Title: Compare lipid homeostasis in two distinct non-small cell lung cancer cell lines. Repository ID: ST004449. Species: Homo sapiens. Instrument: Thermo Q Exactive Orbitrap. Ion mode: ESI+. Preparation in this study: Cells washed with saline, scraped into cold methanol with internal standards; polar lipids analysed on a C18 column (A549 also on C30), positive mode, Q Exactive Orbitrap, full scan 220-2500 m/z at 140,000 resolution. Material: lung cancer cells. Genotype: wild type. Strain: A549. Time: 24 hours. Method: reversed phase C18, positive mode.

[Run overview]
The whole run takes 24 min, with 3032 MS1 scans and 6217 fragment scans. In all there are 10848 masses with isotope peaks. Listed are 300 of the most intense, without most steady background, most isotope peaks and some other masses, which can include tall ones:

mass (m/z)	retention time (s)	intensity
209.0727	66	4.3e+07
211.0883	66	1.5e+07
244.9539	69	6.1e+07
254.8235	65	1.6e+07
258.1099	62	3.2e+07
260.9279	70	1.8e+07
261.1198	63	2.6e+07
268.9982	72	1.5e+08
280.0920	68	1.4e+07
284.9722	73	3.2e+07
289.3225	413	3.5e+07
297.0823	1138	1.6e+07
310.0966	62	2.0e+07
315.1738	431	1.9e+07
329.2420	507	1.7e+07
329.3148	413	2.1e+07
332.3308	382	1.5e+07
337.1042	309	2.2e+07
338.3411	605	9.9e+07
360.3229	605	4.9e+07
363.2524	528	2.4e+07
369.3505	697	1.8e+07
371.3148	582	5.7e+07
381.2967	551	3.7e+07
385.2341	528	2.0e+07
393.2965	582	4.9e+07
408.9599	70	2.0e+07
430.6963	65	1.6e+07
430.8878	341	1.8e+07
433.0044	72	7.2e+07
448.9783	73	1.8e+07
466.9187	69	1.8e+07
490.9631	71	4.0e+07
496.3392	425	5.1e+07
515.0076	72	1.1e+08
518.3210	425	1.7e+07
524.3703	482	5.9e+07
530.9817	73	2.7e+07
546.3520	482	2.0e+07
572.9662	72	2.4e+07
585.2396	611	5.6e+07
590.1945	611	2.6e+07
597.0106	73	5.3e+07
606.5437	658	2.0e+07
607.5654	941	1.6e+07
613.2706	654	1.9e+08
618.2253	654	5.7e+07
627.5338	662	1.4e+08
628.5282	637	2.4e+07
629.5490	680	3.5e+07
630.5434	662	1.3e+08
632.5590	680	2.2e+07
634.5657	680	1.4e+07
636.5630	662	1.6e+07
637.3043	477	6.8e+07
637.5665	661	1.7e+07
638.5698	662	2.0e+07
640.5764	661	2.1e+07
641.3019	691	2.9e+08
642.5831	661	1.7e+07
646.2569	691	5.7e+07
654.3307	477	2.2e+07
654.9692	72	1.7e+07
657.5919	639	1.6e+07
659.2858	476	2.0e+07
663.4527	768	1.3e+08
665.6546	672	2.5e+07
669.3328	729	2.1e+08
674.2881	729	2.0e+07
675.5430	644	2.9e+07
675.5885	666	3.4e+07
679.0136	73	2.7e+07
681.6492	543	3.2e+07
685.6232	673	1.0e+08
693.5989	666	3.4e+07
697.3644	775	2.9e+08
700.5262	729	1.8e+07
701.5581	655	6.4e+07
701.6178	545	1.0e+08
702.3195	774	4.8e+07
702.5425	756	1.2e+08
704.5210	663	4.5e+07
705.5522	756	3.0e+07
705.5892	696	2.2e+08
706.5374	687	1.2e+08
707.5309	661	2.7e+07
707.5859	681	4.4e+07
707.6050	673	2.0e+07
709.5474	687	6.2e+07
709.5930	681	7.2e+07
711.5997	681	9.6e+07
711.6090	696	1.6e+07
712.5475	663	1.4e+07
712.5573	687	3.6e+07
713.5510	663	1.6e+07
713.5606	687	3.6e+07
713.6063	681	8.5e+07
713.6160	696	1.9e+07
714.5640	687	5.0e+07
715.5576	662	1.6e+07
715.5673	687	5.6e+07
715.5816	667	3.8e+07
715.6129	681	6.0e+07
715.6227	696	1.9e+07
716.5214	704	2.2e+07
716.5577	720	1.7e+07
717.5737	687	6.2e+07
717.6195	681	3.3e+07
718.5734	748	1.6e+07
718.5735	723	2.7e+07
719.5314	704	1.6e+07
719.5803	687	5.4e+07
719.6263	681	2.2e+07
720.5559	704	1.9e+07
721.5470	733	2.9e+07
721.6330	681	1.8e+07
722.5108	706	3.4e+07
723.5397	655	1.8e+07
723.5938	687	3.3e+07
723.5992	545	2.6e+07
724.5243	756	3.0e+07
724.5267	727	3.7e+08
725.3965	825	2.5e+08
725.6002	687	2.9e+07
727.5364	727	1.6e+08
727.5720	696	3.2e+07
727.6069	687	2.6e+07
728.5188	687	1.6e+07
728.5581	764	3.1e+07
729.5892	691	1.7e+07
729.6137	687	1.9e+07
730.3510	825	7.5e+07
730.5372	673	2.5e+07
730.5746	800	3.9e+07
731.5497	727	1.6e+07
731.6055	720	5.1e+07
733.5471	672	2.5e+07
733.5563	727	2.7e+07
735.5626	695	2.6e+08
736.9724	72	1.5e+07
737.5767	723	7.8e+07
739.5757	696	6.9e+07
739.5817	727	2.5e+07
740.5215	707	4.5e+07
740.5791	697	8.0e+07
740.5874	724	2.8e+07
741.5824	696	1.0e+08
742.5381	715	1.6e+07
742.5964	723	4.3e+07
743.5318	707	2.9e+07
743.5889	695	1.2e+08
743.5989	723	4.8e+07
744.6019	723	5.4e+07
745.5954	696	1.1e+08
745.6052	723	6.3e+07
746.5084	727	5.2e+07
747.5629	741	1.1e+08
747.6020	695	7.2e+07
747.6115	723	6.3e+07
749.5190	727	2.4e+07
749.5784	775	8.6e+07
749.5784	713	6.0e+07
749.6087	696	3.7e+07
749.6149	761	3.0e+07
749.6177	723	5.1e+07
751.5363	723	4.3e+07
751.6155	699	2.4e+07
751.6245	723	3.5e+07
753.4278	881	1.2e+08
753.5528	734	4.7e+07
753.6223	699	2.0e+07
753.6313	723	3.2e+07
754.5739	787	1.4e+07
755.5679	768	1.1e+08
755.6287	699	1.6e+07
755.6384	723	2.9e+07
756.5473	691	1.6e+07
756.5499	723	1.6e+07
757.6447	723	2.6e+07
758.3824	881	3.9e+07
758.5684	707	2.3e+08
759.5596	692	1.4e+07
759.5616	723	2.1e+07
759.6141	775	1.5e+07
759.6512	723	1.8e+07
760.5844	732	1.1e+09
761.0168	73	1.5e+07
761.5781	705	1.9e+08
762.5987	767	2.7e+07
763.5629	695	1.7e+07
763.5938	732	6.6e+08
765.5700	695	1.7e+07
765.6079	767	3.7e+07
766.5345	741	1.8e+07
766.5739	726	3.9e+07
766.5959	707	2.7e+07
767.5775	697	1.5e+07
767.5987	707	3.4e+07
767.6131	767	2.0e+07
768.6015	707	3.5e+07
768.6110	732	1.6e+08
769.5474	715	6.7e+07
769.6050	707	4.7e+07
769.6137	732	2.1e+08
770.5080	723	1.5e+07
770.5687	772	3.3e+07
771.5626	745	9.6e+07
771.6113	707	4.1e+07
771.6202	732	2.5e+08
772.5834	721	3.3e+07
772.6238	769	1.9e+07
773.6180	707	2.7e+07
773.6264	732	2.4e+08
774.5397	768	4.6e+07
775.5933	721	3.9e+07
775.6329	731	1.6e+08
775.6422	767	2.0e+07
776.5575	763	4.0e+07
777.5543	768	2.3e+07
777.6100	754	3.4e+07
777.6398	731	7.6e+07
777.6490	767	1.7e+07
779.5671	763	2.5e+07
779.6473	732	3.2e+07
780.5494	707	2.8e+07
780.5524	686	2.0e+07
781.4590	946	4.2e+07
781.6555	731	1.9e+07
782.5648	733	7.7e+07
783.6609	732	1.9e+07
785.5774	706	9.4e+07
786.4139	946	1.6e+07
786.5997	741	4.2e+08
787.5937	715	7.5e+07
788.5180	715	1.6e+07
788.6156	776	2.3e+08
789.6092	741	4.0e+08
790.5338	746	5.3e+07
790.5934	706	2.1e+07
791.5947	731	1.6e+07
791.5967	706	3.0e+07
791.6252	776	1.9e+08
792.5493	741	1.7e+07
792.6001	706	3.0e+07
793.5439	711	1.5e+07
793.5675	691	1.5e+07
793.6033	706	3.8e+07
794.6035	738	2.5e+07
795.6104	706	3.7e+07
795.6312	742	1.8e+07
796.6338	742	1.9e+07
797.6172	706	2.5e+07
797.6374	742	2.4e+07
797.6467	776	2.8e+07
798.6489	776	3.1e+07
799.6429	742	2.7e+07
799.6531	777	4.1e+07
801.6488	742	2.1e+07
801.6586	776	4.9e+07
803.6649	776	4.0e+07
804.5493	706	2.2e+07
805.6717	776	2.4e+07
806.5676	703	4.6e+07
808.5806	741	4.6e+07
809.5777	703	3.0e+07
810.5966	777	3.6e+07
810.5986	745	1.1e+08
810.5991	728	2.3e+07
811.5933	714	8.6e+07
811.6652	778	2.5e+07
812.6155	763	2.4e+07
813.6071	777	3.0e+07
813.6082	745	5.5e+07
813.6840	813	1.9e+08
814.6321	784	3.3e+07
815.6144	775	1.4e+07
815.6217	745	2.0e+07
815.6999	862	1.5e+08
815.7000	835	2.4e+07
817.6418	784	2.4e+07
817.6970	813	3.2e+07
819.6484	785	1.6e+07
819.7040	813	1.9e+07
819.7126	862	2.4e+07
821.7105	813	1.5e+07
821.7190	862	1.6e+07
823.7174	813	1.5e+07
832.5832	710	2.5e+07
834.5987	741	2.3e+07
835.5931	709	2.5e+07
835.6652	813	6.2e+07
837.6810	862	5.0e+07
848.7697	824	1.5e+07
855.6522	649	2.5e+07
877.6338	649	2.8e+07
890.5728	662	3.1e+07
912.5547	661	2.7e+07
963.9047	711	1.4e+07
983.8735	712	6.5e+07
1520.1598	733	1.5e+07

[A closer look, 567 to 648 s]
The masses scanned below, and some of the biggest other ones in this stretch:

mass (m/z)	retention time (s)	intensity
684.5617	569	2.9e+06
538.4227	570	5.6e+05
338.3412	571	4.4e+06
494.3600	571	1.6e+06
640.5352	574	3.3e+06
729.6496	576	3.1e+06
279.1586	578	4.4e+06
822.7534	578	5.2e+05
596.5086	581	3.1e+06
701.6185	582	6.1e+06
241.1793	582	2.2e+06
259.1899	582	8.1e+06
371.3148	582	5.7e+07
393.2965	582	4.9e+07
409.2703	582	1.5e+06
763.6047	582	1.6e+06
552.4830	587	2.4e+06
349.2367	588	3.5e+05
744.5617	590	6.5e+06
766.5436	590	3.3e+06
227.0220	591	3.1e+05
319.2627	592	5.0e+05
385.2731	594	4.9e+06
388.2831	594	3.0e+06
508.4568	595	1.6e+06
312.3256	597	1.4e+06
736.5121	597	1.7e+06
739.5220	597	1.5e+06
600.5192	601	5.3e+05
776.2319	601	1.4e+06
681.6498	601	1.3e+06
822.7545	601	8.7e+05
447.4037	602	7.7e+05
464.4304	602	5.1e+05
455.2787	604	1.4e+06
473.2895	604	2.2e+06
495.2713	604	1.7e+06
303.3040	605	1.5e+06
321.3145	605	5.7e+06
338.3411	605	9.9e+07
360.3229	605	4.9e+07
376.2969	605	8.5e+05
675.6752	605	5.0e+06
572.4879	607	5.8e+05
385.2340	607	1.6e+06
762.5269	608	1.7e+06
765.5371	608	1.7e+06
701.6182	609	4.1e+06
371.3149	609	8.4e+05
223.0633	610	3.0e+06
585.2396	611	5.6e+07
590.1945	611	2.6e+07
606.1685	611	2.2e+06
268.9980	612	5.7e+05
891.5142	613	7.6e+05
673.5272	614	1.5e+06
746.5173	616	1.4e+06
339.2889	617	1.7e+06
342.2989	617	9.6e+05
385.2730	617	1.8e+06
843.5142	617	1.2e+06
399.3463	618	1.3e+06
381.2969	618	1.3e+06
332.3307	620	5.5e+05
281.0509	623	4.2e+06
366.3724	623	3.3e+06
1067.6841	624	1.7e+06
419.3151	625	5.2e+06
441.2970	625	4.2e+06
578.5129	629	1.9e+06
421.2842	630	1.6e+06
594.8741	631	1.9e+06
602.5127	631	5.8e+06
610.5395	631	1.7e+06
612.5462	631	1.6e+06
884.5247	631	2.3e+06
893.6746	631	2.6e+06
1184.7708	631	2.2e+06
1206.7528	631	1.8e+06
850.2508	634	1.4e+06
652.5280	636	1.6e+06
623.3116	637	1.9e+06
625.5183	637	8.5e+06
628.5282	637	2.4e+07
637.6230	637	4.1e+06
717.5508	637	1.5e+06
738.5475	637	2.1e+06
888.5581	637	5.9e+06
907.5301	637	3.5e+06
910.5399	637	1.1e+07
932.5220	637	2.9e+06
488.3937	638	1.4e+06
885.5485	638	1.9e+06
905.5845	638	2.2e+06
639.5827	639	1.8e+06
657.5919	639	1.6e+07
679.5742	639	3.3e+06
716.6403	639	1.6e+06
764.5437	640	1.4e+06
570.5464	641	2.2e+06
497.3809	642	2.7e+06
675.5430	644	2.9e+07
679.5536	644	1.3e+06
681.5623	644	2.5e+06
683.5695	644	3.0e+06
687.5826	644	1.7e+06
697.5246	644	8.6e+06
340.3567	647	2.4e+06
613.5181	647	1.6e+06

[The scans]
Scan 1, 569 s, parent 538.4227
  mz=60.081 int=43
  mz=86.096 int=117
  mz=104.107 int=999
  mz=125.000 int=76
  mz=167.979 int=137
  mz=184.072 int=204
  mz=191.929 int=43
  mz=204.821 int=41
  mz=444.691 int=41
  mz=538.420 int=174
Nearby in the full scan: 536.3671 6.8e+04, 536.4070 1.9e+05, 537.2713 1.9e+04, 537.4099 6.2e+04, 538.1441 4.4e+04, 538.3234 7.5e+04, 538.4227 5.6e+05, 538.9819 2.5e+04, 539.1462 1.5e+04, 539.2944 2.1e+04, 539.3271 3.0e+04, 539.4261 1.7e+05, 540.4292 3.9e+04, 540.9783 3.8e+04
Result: Ion C28H61NO6P+, likely [M+H]+ of C28H60NO6P; structure open. (p = 0.86). Likely class: Glycerophospholipids.
Assigned peaks:
- 538.420: C28H61NO6P+ (precursor)
- 184.072: C5H15NO4P+
- 125.000: C2H6O4P+
- 104.107: C5H14NO+
- 86.096: C5H12N+
- 60.081: C3H10N+

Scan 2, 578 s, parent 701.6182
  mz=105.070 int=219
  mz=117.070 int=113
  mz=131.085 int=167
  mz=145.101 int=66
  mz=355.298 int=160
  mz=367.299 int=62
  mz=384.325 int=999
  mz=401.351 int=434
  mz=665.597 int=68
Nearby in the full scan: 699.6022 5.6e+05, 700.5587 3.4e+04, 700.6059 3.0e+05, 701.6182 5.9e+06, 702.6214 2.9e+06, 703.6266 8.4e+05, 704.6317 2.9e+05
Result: Best ion formula, uncertain: C44H81N2O4+. (p = 0.67). Likely class: Fatty Acyls.
Assigned peaks:
- 665.597: C44H77N2O2+ (loss of 2 H2O)
- 401.351: C26H45N2O+
- 384.325: C26H42NO+
- 367.299: C26H39O+
- 355.298: C25H39O+
- 145.101: C11H13+
- 131.085: C10H11+
- 117.070: C9H9+
- 105.070: C8H9+
Ranked candidates for C44H80N2O4 [M+H]+:
- CCCCCCC(O)CCCCCCCCCCC(=O)NCc1cccc(CNC(=O)CCCCCCCCCCC(O)CCCCCC)c1 0.33
- not listed 0.67

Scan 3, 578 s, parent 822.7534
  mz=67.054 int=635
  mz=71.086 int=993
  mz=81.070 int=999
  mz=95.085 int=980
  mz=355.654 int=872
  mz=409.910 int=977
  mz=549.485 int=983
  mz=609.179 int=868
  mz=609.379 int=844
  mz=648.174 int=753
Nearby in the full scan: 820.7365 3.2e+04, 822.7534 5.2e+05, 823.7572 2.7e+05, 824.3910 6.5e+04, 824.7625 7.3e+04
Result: Ion C51H100NO6+, likely [M+NH4]+ of C51H96O6; structure open. (p = 0.80). Likely class: Glycerolipids.
Assigned peaks:
- 549.485: C35H65O4+
- 95.085: C7H11+
- 81.070: C6H9+
- 71.086: C5H11+
- 67.054: C5H7+

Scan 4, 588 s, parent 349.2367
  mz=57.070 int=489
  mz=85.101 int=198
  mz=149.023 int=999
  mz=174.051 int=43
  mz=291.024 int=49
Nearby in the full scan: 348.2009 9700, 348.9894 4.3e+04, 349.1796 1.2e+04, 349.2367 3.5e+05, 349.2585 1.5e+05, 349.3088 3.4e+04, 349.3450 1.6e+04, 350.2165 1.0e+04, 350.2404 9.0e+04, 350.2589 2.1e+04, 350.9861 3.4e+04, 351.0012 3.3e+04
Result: [M+H]+ of C21H32O4; a weak lead is 2-O-(8-methylnonyl) 1-O-propyl benzene-1,2-dicarboxylate, CCCOC(=O)c1ccccc1C(=O)OCCCCCCCC(C)C or something close to it. (p = 0.51). Likely class: Benzene and substituted derivatives.
Assigned peaks:
- 149.023: C8H5O3+
- 85.101: C6H13+
- 57.070: C4H9+

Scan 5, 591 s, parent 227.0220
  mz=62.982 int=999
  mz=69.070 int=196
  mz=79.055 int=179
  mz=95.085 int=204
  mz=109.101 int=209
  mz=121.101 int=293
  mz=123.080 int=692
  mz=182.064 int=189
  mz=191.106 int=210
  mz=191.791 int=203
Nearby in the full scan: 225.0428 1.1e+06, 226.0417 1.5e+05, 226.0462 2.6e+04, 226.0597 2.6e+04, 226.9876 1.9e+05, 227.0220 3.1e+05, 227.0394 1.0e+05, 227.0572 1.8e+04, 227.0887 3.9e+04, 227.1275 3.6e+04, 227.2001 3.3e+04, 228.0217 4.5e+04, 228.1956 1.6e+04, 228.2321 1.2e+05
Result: By mass alone: 79.055 C6H7+, 69.070 C5H9+. Formula: undetermined. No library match. The spectrum may be mixed.

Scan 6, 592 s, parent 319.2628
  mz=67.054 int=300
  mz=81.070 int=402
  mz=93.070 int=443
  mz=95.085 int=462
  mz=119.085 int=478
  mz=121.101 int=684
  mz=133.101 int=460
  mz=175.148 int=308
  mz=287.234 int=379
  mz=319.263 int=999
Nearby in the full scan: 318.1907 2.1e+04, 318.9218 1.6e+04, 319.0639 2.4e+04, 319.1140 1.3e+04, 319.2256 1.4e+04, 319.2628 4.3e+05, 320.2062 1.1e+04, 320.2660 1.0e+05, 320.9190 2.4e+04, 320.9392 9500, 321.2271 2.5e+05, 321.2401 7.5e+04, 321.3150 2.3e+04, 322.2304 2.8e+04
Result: A weak lead: FA 20:3;O methyl ester, C21H36O3, [M+H-H2O]+. (p = 0.70).
Assigned peaks:
- 319.263: C21H35O2+ (precursor)
- 175.148: C13H19+ (loss of C8H16O2)
- 133.101: C10H13+ (loss of C11H22O2)
- 121.101: C9H13+ (loss of C12H22O2)
- 119.085: C9H11+
- 95.085: C7H11+
- 93.070: C7H9+
- 81.070: C6H9+
- 67.054: C5H7+

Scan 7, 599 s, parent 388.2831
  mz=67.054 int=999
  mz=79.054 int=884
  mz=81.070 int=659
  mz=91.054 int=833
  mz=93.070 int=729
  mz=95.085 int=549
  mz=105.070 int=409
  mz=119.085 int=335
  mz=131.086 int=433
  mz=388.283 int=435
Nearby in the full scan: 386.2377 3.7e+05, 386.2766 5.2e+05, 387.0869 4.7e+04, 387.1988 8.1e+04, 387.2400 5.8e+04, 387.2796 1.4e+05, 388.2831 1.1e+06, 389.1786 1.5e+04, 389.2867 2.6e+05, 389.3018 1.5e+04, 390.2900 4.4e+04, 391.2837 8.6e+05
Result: Best ion formula, uncertain: C24H38NO3+. (p = 0.80).
Assigned peaks:
- 388.283: C24H38NO3+ (precursor)
- 131.086: C10H11+
- 119.085: C9H11+
- 105.070: C8H9+
- 95.085: C7H11+
- 93.070: C7H9+
- 91.054: C7H7+
- 81.070: C6H9+
- 79.054: C6H7+
- 67.054: C5H7+

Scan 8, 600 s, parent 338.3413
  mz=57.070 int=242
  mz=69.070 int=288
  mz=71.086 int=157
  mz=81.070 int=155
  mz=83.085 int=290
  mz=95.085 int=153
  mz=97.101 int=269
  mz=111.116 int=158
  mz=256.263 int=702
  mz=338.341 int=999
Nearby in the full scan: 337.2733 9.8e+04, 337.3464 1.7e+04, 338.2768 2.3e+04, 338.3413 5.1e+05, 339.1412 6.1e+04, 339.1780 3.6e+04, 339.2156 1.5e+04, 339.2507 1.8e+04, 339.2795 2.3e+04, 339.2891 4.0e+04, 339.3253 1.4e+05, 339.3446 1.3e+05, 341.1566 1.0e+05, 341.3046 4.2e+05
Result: Composition C22H44NO+; not identified further. May be an in-source fragment. (p = 1.00).
Assigned peaks:
- 338.341: C22H44NO+ (precursor)
- 256.263: C16H34NO+ (loss of C6H10)
- 111.116: C8H15+
- 97.101: C7H13+
- 95.085: C7H11+
- 83.085: C6H11+
- 81.070: C6H9+
- 71.086: C5H11+
- 69.070: C5H9+
- 57.070: C4H9+

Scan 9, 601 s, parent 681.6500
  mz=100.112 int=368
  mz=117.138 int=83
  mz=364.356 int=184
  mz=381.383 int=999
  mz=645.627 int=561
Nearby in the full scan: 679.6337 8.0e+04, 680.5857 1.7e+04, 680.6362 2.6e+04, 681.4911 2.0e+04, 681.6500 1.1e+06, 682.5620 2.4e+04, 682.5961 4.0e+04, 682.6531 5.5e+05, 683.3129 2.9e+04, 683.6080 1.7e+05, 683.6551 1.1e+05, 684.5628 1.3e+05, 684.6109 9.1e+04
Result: Ion C42H85N2O4+, likely [M+H]+ of C42H84N2O4; structure open. (p = 0.99). Likely class: Fatty Acyls.
Assigned peaks:
- 645.627: C42H81N2O2+ (loss of 2 H2O)
- 381.383: C24H49N2O+
- 364.356: C24H46NO+
- 117.138: C6H17N2+
- 100.112: C6H14N+

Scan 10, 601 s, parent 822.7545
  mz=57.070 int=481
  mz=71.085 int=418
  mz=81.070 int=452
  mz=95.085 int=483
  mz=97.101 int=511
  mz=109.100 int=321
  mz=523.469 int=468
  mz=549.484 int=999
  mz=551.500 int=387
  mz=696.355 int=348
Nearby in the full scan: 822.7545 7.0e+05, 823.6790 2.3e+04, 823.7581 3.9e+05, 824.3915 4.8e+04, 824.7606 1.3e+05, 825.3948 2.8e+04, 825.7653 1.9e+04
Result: triacylglycerol; TG 48:1; C51H96O6; [M+NH4]+.
Assigned peaks:
- 551.500: C35H67O4+
- 549.484: C35H65O4+
- 109.100: C8H13+
- 97.101: C7H13+
- 95.085: C7H11+
- 81.070: C6H9+
- 71.085: C5H11+
- 57.070: C4H9+

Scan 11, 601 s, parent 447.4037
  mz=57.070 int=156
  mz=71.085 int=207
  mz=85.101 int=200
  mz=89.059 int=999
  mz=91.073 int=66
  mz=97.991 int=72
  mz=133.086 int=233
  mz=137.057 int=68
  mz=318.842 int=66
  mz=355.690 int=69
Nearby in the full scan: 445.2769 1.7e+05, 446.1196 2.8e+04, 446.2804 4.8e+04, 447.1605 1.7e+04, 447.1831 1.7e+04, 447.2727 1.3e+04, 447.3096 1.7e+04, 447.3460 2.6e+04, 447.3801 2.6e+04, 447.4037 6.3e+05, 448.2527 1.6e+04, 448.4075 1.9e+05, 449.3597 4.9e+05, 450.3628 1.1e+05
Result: [M+H]+ of C26H54O5; a weak lead is 2-[2-[2-(2-octadecoxyethoxy)ethoxy]ethoxy]ethanol, CCCCCCCCCCCCCCCCCCOCCOCCOCCOCCO or something close to it. (p = 0.51). Likely class: Organooxygen compounds.
Assigned peaks:
- 85.101: C6H13+
- 71.085: C5H11+
- 57.070: C4H9+

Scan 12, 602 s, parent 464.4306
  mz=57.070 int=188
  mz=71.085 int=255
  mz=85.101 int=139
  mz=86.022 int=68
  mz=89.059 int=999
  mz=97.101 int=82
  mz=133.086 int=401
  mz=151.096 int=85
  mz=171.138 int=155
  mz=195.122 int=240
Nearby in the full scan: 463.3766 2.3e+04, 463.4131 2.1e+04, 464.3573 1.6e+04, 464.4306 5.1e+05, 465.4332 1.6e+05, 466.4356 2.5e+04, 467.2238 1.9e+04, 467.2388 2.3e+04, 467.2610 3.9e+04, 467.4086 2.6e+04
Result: Appears at about the same time as scan 11, and together they fit one molecule, C26H54O5, as [M+H]+ there and [M+NH4]+ here. [M+NH4]+ of C26H54O5; a weak lead is 2-[2-[2-(2-octadecoxyethoxy)ethoxy]ethoxy]ethanol, CCCCCCCCCCCCCCCCCCOCCOCCOCCOCCO or something close to it. (p = 0.65). Likely class: Organooxygen compounds.
Assigned peaks:
- 195.122: C8H19O5+
- 171.138: C10H19O2+
- 151.096: C6H15O4+
- 97.101: C7H13+
- 85.101: C6H13+
- 71.085: C5H11+
- 57.070: C4H9+

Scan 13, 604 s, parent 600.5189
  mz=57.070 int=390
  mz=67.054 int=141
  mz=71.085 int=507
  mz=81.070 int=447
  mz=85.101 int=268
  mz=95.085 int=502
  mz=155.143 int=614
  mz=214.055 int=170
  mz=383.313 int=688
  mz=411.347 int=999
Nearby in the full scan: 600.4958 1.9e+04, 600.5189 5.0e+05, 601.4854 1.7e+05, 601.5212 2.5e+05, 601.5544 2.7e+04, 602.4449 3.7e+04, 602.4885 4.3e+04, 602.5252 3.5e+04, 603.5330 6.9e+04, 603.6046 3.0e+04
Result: triacylglycerol; TG 32:0; C35H66O6; [M+NH4]+.
Assigned peaks:
- 411.347: C25H47O4+ (loss of C10H23NO2)
- 155.143: C10H19O+
- 95.085: C7H11+
- 85.101: C6H13+
- 81.070: C6H9+
- 71.085: C5H11+
- 67.054: C5H7+
- 57.070: C4H9+

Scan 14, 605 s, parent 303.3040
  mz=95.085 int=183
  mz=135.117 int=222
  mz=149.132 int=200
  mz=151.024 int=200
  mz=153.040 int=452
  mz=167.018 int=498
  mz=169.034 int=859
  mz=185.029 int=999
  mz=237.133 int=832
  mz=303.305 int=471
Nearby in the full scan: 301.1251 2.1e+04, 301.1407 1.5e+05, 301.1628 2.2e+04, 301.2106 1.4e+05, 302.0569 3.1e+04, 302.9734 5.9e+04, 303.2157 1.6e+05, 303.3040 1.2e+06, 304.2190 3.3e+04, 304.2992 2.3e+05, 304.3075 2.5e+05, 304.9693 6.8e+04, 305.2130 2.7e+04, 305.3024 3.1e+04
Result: Composition C22H39+; not identified further. May be an in-source fragment. Much of the strong signal is not assigned to this ion.

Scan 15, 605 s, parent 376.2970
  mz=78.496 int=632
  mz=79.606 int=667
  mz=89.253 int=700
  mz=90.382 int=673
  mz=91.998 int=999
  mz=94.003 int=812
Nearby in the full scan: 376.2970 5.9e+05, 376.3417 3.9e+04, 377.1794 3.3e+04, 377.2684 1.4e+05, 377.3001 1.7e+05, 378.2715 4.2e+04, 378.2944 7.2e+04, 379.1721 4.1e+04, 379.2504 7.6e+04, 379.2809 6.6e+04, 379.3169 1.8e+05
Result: Appears at about the same time as scan 8, and the two masses fit one molecule, C22H43NO, as [M+H]+ there and [M+K]+ here. So this ion is probably C22H43KNO+.

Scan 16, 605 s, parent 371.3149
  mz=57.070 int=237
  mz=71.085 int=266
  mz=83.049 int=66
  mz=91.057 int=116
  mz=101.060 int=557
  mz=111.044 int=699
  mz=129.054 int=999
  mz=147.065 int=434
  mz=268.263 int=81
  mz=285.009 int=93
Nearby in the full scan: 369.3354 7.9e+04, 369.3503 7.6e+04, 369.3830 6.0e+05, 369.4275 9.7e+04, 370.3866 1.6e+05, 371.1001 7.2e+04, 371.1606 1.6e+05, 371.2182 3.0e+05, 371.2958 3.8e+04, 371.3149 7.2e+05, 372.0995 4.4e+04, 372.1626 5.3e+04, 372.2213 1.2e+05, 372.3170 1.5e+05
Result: Di(2-ethylhexyl) adipate, C22H42O4, [M+H]+, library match (level 2). SMILES C(CC)(CCCC)COC(=O)CCCCC(=O)OCC(CC)CCCC No standard was run, so an isomer is possible. Belongs to Lipids and lipid-like molecules > Fatty Acyls.
Assigned peaks:
- 147.065: C6H11O4+
- 129.054: C6H9O3+
- 111.044: C6H7O2+
- 101.060: C5H9O2+
- 83.049: C5H7O+
- 71.085: C5H11+
- 57.070: C4H9+

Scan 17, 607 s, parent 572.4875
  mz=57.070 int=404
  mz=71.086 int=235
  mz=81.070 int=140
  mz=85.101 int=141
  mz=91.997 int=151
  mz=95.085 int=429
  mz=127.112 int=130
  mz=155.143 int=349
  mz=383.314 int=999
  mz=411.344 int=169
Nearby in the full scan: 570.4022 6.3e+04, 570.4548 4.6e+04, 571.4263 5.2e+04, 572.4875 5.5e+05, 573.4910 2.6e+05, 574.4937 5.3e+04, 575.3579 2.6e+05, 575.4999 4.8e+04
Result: Lipid: TG 30:0 (C33H62O6, [M+NH4]+).
Assigned peaks:
- 411.344: C25H47O4+ (loss of C8H19NO2)
- 383.314: C23H43O4+ (loss of C10H23NO2)
- 155.143: C10H19O+
- 127.112: C8H15O+
- 95.085: C7H11+
- 91.997: CH2NO4+
- 85.101: C6H13+
- 81.070: C6H9+
- 71.086: C5H11+
- 57.070: C4H9+

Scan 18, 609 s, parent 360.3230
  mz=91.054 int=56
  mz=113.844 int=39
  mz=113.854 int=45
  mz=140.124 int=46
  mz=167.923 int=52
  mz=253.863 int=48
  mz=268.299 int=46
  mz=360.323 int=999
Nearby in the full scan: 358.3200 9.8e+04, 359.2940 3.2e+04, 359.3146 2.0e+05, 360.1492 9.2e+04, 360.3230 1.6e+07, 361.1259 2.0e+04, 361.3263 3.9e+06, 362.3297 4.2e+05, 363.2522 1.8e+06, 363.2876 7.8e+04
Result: Comes out with scan 8, and the two masses fit one molecule, C22H43NO, as [M+H]+ there and [M+Na]+ here. So this ion is probably C22H43NNaO+.

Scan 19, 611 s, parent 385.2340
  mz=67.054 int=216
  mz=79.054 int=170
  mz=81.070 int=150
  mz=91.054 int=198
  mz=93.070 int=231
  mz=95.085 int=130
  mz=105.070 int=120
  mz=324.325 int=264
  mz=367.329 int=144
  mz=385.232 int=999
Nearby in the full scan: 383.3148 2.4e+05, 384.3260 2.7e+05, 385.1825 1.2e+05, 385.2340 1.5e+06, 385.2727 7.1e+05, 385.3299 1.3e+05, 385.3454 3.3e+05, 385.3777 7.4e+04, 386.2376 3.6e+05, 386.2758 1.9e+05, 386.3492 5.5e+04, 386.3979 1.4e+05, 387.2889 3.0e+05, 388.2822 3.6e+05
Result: Ion C22H34NaO4+, likely [M+Na]+ of C22H34O4; structure open. (p = 0.85).
Assigned peaks:
- 385.232: C22H34NaO4+ (precursor)
- 105.070: C8H9+
- 95.085: C7H11+
- 93.070: C7H9+
- 91.054: C7H7+
- 81.070: C6H9+
- 79.054: C6H7+
- 67.054: C5H7+

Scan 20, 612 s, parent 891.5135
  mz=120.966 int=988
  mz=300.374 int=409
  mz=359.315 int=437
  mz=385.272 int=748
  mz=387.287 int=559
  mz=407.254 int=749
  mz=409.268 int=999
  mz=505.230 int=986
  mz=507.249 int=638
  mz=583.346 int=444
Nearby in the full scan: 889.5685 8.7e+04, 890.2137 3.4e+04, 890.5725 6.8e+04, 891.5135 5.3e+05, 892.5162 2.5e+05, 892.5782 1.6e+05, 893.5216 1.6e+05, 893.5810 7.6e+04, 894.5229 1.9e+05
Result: Best ion formula, uncertain: C50H77NaO10P+. (p = 0.80). Likely class: Glycerophospholipids.
Assigned peaks:
- 505.230: C25H39NaO7P+
- 359.315: C21H43O4+

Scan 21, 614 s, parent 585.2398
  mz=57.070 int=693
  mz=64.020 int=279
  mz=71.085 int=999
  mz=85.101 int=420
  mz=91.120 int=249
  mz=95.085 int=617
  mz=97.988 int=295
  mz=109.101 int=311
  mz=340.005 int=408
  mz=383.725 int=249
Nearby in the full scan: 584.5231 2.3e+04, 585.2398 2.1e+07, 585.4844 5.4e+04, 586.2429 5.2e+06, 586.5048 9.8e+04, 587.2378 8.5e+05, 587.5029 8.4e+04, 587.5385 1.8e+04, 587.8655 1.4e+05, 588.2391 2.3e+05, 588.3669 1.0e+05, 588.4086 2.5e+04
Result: By mass alone: 109.101 C8H13+, 95.085 C7H11+, 85.101 C6H13+, 71.085 C5H11+, 57.070 C4H9+. Formula: undetermined. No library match.

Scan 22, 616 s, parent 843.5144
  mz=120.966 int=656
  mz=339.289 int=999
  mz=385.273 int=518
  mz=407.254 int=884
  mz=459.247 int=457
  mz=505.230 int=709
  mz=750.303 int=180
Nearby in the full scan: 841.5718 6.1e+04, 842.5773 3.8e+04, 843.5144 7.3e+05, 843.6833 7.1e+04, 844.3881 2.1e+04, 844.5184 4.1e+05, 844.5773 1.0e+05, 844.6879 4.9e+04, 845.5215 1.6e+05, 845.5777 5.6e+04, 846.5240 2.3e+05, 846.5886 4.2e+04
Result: Best ion formula, uncertain: C46H77NaO10P+.
Assigned peaks:
- 505.230: C25H39NaO7P+
- 459.247: C21H41NaO7P+
- 385.273: C25H37O3+
- 339.289: C21H39O3+

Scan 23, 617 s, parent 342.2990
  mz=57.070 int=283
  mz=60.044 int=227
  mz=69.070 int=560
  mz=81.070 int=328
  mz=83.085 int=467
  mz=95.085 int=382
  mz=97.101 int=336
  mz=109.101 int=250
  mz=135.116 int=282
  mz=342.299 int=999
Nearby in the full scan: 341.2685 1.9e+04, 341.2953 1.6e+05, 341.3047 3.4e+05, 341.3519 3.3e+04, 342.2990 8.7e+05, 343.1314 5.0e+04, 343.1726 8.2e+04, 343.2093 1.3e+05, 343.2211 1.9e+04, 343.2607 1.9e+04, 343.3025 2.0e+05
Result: Best ion formula, uncertain: C20H40NO3+. (p = 0.67).
Assigned peaks:
- 342.299: C20H40NO3+ (precursor)
- 135.116: C10H15+
- 109.101: C8H13+
- 97.101: C7H13+
- 95.085: C7H11+
- 83.085: C6H11+
- 81.070: C6H9+
- 69.070: C5H9+
- 60.044: C2H6NO+
- 57.070: C4H9+

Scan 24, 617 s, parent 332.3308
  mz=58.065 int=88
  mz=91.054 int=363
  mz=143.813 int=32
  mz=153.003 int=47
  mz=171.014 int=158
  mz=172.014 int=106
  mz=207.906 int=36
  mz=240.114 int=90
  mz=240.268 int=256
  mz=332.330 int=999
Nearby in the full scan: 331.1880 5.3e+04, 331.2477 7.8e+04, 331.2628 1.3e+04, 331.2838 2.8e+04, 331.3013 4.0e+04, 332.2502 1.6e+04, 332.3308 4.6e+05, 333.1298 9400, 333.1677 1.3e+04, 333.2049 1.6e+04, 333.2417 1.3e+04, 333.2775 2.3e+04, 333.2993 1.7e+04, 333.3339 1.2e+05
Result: [M]+ of C23H42N; a weak lead is Benzyl-dimethyl-tetradecylammonium, CCCCCCCCCCCCCC[N+](C)(C)Cc1ccccc1 or something close to it. (p = 0.62). Likely class: Benzene and substituted derivatives.
Assigned peaks:
- 332.330: C23H42N+ (precursor)
- 240.268: C16H34N+ (loss of C7H8)
- 91.054: C7H7+
- 58.065: C3H8N+

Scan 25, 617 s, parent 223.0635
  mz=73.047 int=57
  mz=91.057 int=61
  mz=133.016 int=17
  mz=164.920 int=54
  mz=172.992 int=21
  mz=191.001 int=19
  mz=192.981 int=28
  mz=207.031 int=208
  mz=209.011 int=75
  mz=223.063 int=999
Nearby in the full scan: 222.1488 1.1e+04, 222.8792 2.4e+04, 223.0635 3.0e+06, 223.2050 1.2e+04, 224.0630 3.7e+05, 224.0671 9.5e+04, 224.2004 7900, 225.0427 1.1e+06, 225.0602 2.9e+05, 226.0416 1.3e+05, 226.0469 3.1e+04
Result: Likely siloxane background ion. (p = 0.95)

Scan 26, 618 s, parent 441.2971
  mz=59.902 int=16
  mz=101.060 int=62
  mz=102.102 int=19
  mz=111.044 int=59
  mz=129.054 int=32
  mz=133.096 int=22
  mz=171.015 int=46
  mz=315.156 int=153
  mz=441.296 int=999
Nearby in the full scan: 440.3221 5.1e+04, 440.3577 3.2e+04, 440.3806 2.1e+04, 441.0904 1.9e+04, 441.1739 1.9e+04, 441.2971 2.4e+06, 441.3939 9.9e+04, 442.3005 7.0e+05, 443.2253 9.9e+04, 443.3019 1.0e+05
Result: [M+Na]+ of C26H42O4; a weak lead is Diisononyl phthalate, CC(C)CCCCCCOC(=O)c1ccccc1C(=O)OCCCCCCC(C)C or something close to it. (p = 0.61).
Assigned peaks:
- 441.296: C26H42NaO4+ (precursor)
- 315.156: C17H24NaO4+ (loss of C9H18)
- 129.054: C6H9O3+
- 111.044: C6H7O2+
- 101.060: C5H9O2+

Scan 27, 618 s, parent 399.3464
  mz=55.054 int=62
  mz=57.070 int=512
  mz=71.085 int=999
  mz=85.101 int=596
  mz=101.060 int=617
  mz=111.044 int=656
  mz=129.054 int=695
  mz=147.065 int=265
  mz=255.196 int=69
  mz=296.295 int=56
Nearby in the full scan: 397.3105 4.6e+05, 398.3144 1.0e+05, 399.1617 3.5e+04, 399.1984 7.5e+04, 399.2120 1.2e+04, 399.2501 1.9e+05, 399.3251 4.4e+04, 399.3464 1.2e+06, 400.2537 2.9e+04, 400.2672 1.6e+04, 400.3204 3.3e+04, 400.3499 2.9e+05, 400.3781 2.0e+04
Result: Ion C24H47O4+, likely [M+H]+ of C24H46O4; structure open. (p = 0.99). Likely class: Fatty Acyls.
Assigned peaks:
- 255.196: C15H27O3+ (loss of C9H20O)
- 147.065: C6H11O4+
- 129.054: C6H9O3+
- 111.044: C6H7O2+
- 101.060: C5H9O2+
- 85.101: C6H13+
- 71.085: C5H11+
- 57.070: C4H9+
- 55.054: C4H7+
Ranked candidates for C24H46O4 [M+H]+:
- bis(7-methyloctyl) hexanedioate, CC(C)CCCCCCOC(=O)CCCCC(=O)OCCCCCCC(C)C 0.16
- dinonyl hexanedioate, CCCCCCCCCOC(=O)CCCCC(=O)OCCCCCCCCC 0.03
- not listed 0.81

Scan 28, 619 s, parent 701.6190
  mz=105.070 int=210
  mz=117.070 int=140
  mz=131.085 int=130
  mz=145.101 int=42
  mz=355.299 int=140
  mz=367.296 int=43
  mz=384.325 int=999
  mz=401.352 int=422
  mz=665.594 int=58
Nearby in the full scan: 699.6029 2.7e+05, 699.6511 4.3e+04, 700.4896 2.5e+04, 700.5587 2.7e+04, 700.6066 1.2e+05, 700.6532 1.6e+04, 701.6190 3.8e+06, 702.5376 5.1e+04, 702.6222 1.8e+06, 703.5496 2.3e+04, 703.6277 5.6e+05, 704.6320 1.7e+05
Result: Best ion formula, uncertain: C44H81N2O4+. (p = 0.67). Likely class: Fatty Acyls.
Assigned peaks:
- 665.594: C44H77N2O2+ (loss of 2 H2O)
- 401.352: C26H45N2O+
- 384.325: C26H42NO+
- 367.296: C21H39N2O3+
- 355.299: C25H39O+
- 145.101: C11H13+
- 131.085: C10H11+
- 117.070: C9H9+
- 105.070: C8H9+
Ranked candidates for C44H80N2O4 [M+H]+:
- CCCCCCC(O)CCCCCCCCCCC(=O)NCc1cccc(CNC(=O)CCCCCCCCCCC(O)CCCCCC)c1 0.33
- not listed 0.67

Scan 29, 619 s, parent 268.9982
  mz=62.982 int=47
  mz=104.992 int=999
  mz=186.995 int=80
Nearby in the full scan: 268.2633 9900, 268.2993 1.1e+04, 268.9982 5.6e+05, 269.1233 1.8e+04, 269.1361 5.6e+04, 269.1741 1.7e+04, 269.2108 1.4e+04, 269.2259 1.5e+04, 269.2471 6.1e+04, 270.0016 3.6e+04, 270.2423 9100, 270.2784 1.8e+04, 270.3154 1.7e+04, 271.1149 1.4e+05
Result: Likely salt cluster ion: C6H9O6Na4+. (p = 0.97)

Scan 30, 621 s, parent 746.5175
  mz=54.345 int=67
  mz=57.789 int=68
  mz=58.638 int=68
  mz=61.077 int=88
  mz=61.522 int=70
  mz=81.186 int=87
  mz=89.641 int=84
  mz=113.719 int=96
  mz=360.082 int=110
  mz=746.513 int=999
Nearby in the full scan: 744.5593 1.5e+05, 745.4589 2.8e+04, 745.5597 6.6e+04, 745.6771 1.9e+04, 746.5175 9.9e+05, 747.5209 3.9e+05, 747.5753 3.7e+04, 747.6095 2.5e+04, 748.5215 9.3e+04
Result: Composition C41H73NNaO9+; not identified further. Another ion of the same compound would help confirm this.

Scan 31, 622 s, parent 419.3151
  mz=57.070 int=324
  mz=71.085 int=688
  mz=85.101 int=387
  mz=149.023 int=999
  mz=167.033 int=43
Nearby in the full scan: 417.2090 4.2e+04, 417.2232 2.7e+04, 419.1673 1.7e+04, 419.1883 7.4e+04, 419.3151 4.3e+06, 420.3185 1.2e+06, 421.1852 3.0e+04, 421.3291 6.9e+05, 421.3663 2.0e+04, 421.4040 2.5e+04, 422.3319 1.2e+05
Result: Appears at about the same time as scan 26, and together they fit one molecule, C26H42O4, as [M+Na]+ there and [M+H]+ here. That would make the ion C26H43O4+.
Assigned peaks:
- 167.033: C8H7O4+
- 149.023: C8H5O3+
- 85.101: C6H13+
- 71.085: C5H11+
- 57.070: C4H9+

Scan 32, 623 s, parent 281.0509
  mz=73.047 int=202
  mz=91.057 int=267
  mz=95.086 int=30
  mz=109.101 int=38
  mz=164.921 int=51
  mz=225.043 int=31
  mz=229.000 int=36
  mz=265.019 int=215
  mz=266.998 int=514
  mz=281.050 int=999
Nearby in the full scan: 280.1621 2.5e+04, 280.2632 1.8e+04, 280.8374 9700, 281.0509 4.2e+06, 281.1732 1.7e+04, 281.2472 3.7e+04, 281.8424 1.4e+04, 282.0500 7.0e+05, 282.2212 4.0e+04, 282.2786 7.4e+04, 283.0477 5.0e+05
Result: Likely siloxane background ion. (p = 0.95)

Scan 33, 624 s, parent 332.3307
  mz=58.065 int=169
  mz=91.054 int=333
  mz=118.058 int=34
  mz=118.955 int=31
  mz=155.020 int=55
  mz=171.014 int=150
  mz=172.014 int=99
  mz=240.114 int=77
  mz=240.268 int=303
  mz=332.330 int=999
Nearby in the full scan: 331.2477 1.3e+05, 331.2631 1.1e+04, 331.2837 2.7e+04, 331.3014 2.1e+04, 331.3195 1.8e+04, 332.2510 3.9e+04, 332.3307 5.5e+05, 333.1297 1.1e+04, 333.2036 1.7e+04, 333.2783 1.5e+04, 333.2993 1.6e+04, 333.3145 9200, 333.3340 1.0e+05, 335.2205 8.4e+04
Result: [M]+ of C23H42N; a weak lead is Benzyl-dimethyl-tetradecylammonium, CCCCCCCCCCCCCC[N+](C)(C)Cc1ccccc1 or something close to it. (p = 0.62). Likely class: Benzene and substituted derivatives.
Assigned peaks:
- 332.330: C23H42N+ (precursor)
- 240.268: C16H34N+ (loss of C7H8)
- 91.054: C7H7+
- 58.065: C3H8N+

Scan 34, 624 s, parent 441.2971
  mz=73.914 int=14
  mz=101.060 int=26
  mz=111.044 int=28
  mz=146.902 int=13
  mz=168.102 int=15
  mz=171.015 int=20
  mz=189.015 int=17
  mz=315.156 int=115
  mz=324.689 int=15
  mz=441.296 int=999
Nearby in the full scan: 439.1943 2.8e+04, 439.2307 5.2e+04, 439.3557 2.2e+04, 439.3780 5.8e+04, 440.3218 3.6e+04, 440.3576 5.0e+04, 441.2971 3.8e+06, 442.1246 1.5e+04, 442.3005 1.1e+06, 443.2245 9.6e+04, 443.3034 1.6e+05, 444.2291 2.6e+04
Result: Ion C26H42NaO4+, likely [M+Na]+ of C26H42O4; structure open. (p = 0.70). Likely class: Benzene and substituted derivatives.
Assigned peaks:
- 441.296: C26H42NaO4+ (precursor)
- 315.156: C17H24NaO4+ (loss of C9H18)
- 189.015: C8H6NaO4+
- 111.044: C6H7O2+
- 101.060: C5H9O2+
Ranked candidates for C26H42O4 [M+Na]+:
- Diisononyl phthalate, CC(C)CCCCCCOC(=O)c1ccccc1C(=O)OCCCCCCC(C)C 0.49
- CCCCCCCCCOC(=O)c1ccccc1C(=O)OCC(C)CCC(C)CC 0.03
- not listed 0.48

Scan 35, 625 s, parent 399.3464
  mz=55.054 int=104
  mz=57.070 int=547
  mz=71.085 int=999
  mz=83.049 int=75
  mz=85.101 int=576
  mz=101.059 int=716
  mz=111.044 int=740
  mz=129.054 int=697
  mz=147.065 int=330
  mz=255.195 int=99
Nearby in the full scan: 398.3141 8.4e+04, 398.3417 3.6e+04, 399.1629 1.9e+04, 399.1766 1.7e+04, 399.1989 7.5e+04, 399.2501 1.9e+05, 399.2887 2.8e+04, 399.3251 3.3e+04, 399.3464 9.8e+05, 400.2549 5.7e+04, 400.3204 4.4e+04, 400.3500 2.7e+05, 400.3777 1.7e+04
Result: Ion C24H47O4+, likely [M+H]+ of C24H46O4; structure open. (p = 0.99). Likely class: Fatty Acyls.
Assigned peaks:
- 255.195: C15H27O3+ (loss of C9H20O)
- 147.065: C6H11O4+
- 129.054: C6H9O3+
- 111.044: C6H7O2+
- 101.059: C5H9O2+
- 85.101: C6H13+
- 83.049: C5H7O+
- 71.085: C5H11+
- 57.070: C4H9+
- 55.054: C4H7+
Ranked candidates for C24H46O4 [M+H]+:
- bis(7-methyloctyl) hexanedioate, CC(C)CCCCCCOC(=O)CCCCC(=O)OCCCCCCC(C)C 0.16
- dinonyl hexanedioate, CCCCCCCCCOC(=O)CCCCC(=O)OCCCCCCCCC 0.03
- not listed 0.81

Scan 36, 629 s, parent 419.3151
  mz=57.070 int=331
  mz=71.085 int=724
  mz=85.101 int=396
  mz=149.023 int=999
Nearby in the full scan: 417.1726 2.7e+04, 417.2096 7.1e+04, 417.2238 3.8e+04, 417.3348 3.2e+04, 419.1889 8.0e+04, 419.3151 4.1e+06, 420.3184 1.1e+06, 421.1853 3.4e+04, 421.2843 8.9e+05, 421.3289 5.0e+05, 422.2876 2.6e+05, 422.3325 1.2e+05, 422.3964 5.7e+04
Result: Comes out with scan 26, and together they fit one molecule, C26H42O4, as [M+Na]+ there and [M+H]+ here. So this ion is probably C26H43O4+.
Assigned peaks:
- 149.023: C8H5O3+
- 85.101: C6H13+
- 71.085: C5H11+
- 57.070: C4H9+

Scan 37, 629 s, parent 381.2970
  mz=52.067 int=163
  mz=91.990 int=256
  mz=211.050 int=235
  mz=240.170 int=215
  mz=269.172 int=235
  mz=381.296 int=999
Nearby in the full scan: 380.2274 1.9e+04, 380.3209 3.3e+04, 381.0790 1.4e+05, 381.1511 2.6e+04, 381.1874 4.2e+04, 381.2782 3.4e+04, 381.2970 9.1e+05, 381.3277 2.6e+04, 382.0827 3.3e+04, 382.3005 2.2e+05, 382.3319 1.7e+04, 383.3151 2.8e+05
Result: Best ion formula, uncertain: C21H42NaO4+.

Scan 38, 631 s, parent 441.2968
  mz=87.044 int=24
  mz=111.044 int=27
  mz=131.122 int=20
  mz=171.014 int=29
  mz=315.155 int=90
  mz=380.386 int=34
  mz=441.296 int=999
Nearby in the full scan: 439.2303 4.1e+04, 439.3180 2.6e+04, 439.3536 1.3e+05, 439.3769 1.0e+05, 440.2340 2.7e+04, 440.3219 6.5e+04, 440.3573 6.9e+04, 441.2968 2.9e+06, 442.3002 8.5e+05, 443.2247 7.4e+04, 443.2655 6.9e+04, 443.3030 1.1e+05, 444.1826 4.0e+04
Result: Ion C26H42NaO4+, likely [M+Na]+ of C26H42O4; structure open. (p = 0.70). Likely class: Benzene and substituted derivatives.
Assigned peaks:
- 441.296: C26H42NaO4+ (precursor)
- 315.155: C17H24NaO4+ (loss of C9H18)
- 111.044: C6H7O2+
- 87.044: C4H7O2+

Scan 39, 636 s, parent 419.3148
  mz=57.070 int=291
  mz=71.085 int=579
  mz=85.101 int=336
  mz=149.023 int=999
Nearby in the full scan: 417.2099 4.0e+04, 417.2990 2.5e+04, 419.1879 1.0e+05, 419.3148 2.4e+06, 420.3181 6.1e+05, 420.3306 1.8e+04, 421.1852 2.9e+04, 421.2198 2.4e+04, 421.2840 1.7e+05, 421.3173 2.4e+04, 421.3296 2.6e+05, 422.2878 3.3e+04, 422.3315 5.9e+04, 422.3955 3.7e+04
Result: This mass peaks at the same time as that of scan 26, and the two masses fit one molecule, C26H42O4, as [M+Na]+ there and [M+H]+ here. So this ion is probably C26H43O4+.
Assigned peaks:
- 149.023: C8H5O3+
- 85.101: C6H13+
- 71.085: C5H11+
- 57.070: C4H9+

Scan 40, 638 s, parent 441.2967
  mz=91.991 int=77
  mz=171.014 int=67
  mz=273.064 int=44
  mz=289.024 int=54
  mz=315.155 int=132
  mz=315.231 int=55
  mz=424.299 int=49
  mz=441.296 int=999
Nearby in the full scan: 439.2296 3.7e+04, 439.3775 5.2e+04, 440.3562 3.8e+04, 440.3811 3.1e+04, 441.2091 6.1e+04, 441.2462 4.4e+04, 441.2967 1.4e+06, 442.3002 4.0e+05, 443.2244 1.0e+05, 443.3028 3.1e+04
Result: Ion C26H42NaO4+, likely [M+Na]+ of C26H42O4; structure open.

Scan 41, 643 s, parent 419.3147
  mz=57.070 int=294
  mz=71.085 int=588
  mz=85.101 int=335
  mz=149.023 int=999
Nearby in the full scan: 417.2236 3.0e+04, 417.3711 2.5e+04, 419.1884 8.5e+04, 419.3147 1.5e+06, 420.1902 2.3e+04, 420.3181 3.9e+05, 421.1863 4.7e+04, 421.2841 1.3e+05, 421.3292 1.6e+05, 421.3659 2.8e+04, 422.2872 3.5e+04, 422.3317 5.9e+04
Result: This mass peaks at the same time as that of scan 26, and together they fit one molecule, C26H42O4, as [M+Na]+ there and [M+H]+ here. So this ion is probably C26H43O4+.
Assigned peaks:
- 149.023: C8H5O3+
- 85.101: C6H13+
- 71.085: C5H11+
- 57.070: C4H9+

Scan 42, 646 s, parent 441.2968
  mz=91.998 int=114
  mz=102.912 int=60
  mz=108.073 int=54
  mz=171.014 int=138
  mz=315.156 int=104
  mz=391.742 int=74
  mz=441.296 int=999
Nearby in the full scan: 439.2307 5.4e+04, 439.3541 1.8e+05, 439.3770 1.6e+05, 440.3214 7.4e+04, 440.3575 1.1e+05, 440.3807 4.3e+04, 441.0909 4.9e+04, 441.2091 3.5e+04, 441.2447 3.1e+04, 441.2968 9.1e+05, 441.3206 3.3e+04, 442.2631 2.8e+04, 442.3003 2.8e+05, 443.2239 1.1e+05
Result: Best ion formula, uncertain: C26H42NaO4+. A better scan would help confirm this.

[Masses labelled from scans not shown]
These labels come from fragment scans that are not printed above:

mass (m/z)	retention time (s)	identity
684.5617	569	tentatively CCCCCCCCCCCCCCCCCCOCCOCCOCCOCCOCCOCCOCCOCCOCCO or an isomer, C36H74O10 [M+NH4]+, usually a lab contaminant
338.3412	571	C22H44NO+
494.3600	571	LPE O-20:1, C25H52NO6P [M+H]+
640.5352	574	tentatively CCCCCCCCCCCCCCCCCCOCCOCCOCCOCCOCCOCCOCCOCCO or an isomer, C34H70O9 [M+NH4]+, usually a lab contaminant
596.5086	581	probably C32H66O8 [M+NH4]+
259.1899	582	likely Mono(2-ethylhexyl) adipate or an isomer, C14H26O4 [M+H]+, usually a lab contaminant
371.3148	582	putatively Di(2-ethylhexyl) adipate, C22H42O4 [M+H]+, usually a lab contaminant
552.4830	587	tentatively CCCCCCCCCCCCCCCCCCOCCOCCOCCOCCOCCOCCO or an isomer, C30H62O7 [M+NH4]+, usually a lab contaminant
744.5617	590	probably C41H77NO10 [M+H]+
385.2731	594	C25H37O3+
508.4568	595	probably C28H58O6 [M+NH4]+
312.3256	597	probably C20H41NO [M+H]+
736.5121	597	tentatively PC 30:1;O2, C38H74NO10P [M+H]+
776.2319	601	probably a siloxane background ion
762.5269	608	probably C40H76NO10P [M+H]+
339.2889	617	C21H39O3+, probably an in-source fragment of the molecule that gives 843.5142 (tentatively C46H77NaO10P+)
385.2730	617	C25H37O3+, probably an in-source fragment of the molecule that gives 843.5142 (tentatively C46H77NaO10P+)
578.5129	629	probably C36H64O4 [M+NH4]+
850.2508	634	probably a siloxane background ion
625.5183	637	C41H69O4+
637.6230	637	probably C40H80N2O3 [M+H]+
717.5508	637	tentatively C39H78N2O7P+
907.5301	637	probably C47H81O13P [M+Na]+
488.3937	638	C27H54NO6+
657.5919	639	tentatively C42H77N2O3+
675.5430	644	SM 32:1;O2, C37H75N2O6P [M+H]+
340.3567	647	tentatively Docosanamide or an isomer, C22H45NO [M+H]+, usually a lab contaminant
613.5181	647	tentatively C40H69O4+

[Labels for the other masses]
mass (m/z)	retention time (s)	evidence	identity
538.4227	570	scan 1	probably C28H60NO6P [M+H]+
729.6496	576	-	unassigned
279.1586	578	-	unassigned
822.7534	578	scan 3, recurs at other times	probably C51H96O6 [M+NH4]+ (perhaps background, or a peak's tail)
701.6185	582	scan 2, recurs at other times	tentatively C44H81N2O4+ (perhaps background, or a peak's tail)
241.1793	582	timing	probably [M+H-H2O]+ of the molecule that gives 259.1899 (likely Mono(2-ethylhexyl) adipate or an isomer), usually a lab contaminant
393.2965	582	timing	probably [M+Na]+ of the molecule that gives 371.3148 (putatively Di(2-ethylhexyl) adipate), usually a lab contaminant
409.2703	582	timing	probably [M+K]+ of the molecule that gives 371.3148 (putatively Di(2-ethylhexyl) adipate), usually a lab contaminant
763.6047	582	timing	probably [2M+Na]+ of the molecule that gives 371.3148 (putatively Di(2-ethylhexyl) adipate), usually a lab contaminant
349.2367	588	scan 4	tentatively 2-O-(8-methylnonyl) 1-O-propyl benzene-1,2-dicarboxylate or an isomer, C21H32O4 [M+H]+, usually a lab contaminant
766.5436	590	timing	probably [M+Na]+ of the molecule that gives 744.5617 (C41H77NO10)
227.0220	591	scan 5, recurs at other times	unassigned (perhaps background, or a peak's tail)
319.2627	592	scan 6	tentatively FA 20:3;O methyl ester, C21H36O3 [M+H-H2O]+
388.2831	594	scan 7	tentatively C24H38NO3+
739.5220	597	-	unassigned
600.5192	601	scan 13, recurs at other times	TG 32:0, C35H66O6 [M+NH4]+ (perhaps background, or a peak's tail)
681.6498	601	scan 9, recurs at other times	probably C42H84N2O4 [M+H]+ (perhaps background, or a peak's tail)
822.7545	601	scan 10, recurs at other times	TG 48:1, C51H96O6 [M+NH4]+ (perhaps background, or a peak's tail)
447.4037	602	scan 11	tentatively 2-[2-[2-(2-octadecoxyethoxy)ethoxy]ethoxy]ethanol or an isomer, C26H54O5 [M+H]+, usually a lab contaminant
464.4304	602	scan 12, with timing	probably [M+NH4]+ of the molecule that gives 447.4037 (C26H54O5), usually a lab contaminant
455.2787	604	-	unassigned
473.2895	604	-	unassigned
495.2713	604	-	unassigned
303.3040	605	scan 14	probably C22H39+ (the spectrum may be mixed)
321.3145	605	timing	probably [M+H-NH3]+ of the molecule that gives 338.3411 (C22H43NO)
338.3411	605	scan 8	C22H44NO+, which with 360.3229, 376.2969, 675.6752 and 321.3145 fits [M+H]+ of C22H43NO
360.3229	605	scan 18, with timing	probably [M+Na]+ of the molecule that gives 338.3411 (C22H43NO)
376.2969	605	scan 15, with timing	probably [M+K]+ of the molecule that gives 338.3411 (C22H43NO)
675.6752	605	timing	probably [2M+H]+ of the molecule that gives 338.3411 (C22H43NO)
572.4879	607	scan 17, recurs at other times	TG 30:0, C33H62O6 [M+NH4]+ (perhaps background, or a peak's tail)
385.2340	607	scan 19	probably C22H34O4 [M+Na]+
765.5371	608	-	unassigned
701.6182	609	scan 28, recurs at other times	tentatively C44H81N2O4+ (perhaps background, or a peak's tail)
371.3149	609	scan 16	putatively Di(2-ethylhexyl) adipate, C22H42O4 [M+H]+, usually a lab contaminant
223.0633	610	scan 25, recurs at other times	probably a siloxane background ion (perhaps background, or a peak's tail)
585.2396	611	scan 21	unassigned
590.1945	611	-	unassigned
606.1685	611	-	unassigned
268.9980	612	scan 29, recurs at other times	probably a salt cluster ion (perhaps background, or a peak's tail)
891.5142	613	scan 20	tentatively C50H77NaO10P+
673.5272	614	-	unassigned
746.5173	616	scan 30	probably C41H73NNaO9+
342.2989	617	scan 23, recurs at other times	tentatively C20H40NO3+ (perhaps background, or a peak's tail)
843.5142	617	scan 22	tentatively C46H77NaO10P+
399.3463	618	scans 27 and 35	probably C24H46O4 [M+H]+
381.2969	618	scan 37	tentatively C21H42NaO4+
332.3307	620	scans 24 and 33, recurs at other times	tentatively Benzyl-dimethyl-tetradecylammonium or an isomer, C23H42N [M]+, usually a lab contaminant (perhaps background, or a peak's tail)
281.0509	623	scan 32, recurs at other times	probably a siloxane background ion (perhaps background, or a peak's tail)
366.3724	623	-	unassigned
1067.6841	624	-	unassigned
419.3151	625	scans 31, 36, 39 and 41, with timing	probably [M+H]+ of the molecule that gives 441.2970 (tentatively Diisononyl phthalate or an isomer), usually a lab contaminant
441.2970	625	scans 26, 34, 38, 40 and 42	tentatively Diisononyl phthalate or an isomer, C26H42O4 [M+Na]+, usually a lab contaminant
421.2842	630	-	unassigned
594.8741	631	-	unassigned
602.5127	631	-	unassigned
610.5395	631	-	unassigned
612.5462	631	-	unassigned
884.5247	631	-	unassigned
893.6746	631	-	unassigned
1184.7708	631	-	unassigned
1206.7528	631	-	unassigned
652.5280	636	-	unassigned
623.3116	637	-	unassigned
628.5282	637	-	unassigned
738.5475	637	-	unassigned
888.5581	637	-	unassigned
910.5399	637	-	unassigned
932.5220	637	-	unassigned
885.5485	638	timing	probably [M+H]+ of the molecule that gives 907.5301 (C47H81O13P)
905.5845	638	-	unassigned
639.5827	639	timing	probably [M+H-H2O]+ of the molecule that gives 657.5919 (tentatively C42H76N2O3)
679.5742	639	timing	probably [M+Na]+ of the molecule that gives 657.5919 (tentatively C42H76N2O3)
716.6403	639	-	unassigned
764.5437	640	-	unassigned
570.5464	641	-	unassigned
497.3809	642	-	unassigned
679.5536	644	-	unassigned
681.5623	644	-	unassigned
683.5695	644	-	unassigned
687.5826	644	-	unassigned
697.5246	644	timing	probably [M+Na]+ of the molecule that gives 675.5430 (SM 32:1;O2)

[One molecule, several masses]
- At 582 s, 4 masses probably come from one molecule, putatively Di(2-ethylhexyl) adipate (C22H42O4), usually a lab contaminant: 371.3148 [M+H]+, 393.2965 [M+Na]+, 409.2703 [M+K]+ and 763.6047 [2M+Na]+.
- At 582 s, 2 masses probably come from one molecule, likely Mono(2-ethylhexyl) adipate or an isomer (C14H26O4), usually a lab contaminant: 259.1899 [M+H]+ and 241.1793 [M+H-H2O]+.
- At 590 s, 2 masses probably come from one molecule, C41H77NO10: 744.5617 [M+H]+ and 766.5436 [M+Na]+.
- At 602 s, 2 masses probably come from one molecule, tentatively 2-[2-[2-(2-octadecoxyethoxy)ethoxy]ethoxy]ethanol or an isomer (C26H54O5), usually a lab contaminant: 447.4037 [M+H]+ and 464.4304 [M+NH4]+.
- At 605 s, 5 masses probably come from one molecule, C22H43NO: 338.3411 [M+H]+, 360.3229 [M+Na]+, 376.2969 [M+K]+, 675.6752 [2M+H]+ and 321.3145 [M+H-NH3]+.
- At 625 s, 2 masses probably come from one molecule, tentatively Diisononyl phthalate or an isomer (C26H42O4), usually a lab contaminant: 441.2970 [M+Na]+ and 419.3151 [M+H]+.
- At 637 s, 2 masses probably come from one molecule, C47H81O13P: 907.5301 [M+Na]+ and 885.5485 [M+H]+.
- At 639 s, 3 masses probably come from one molecule, C42H76N2O3: 657.5919 [M+H]+, 679.5742 [M+Na]+ and 639.5827 [M+H-H2O]+.
- At 644 s, 2 masses probably come from one molecule, SM 32:1;O2 (C37H75N2O6P): 675.5430 [M+H]+ and 697.5246 [M+Na]+.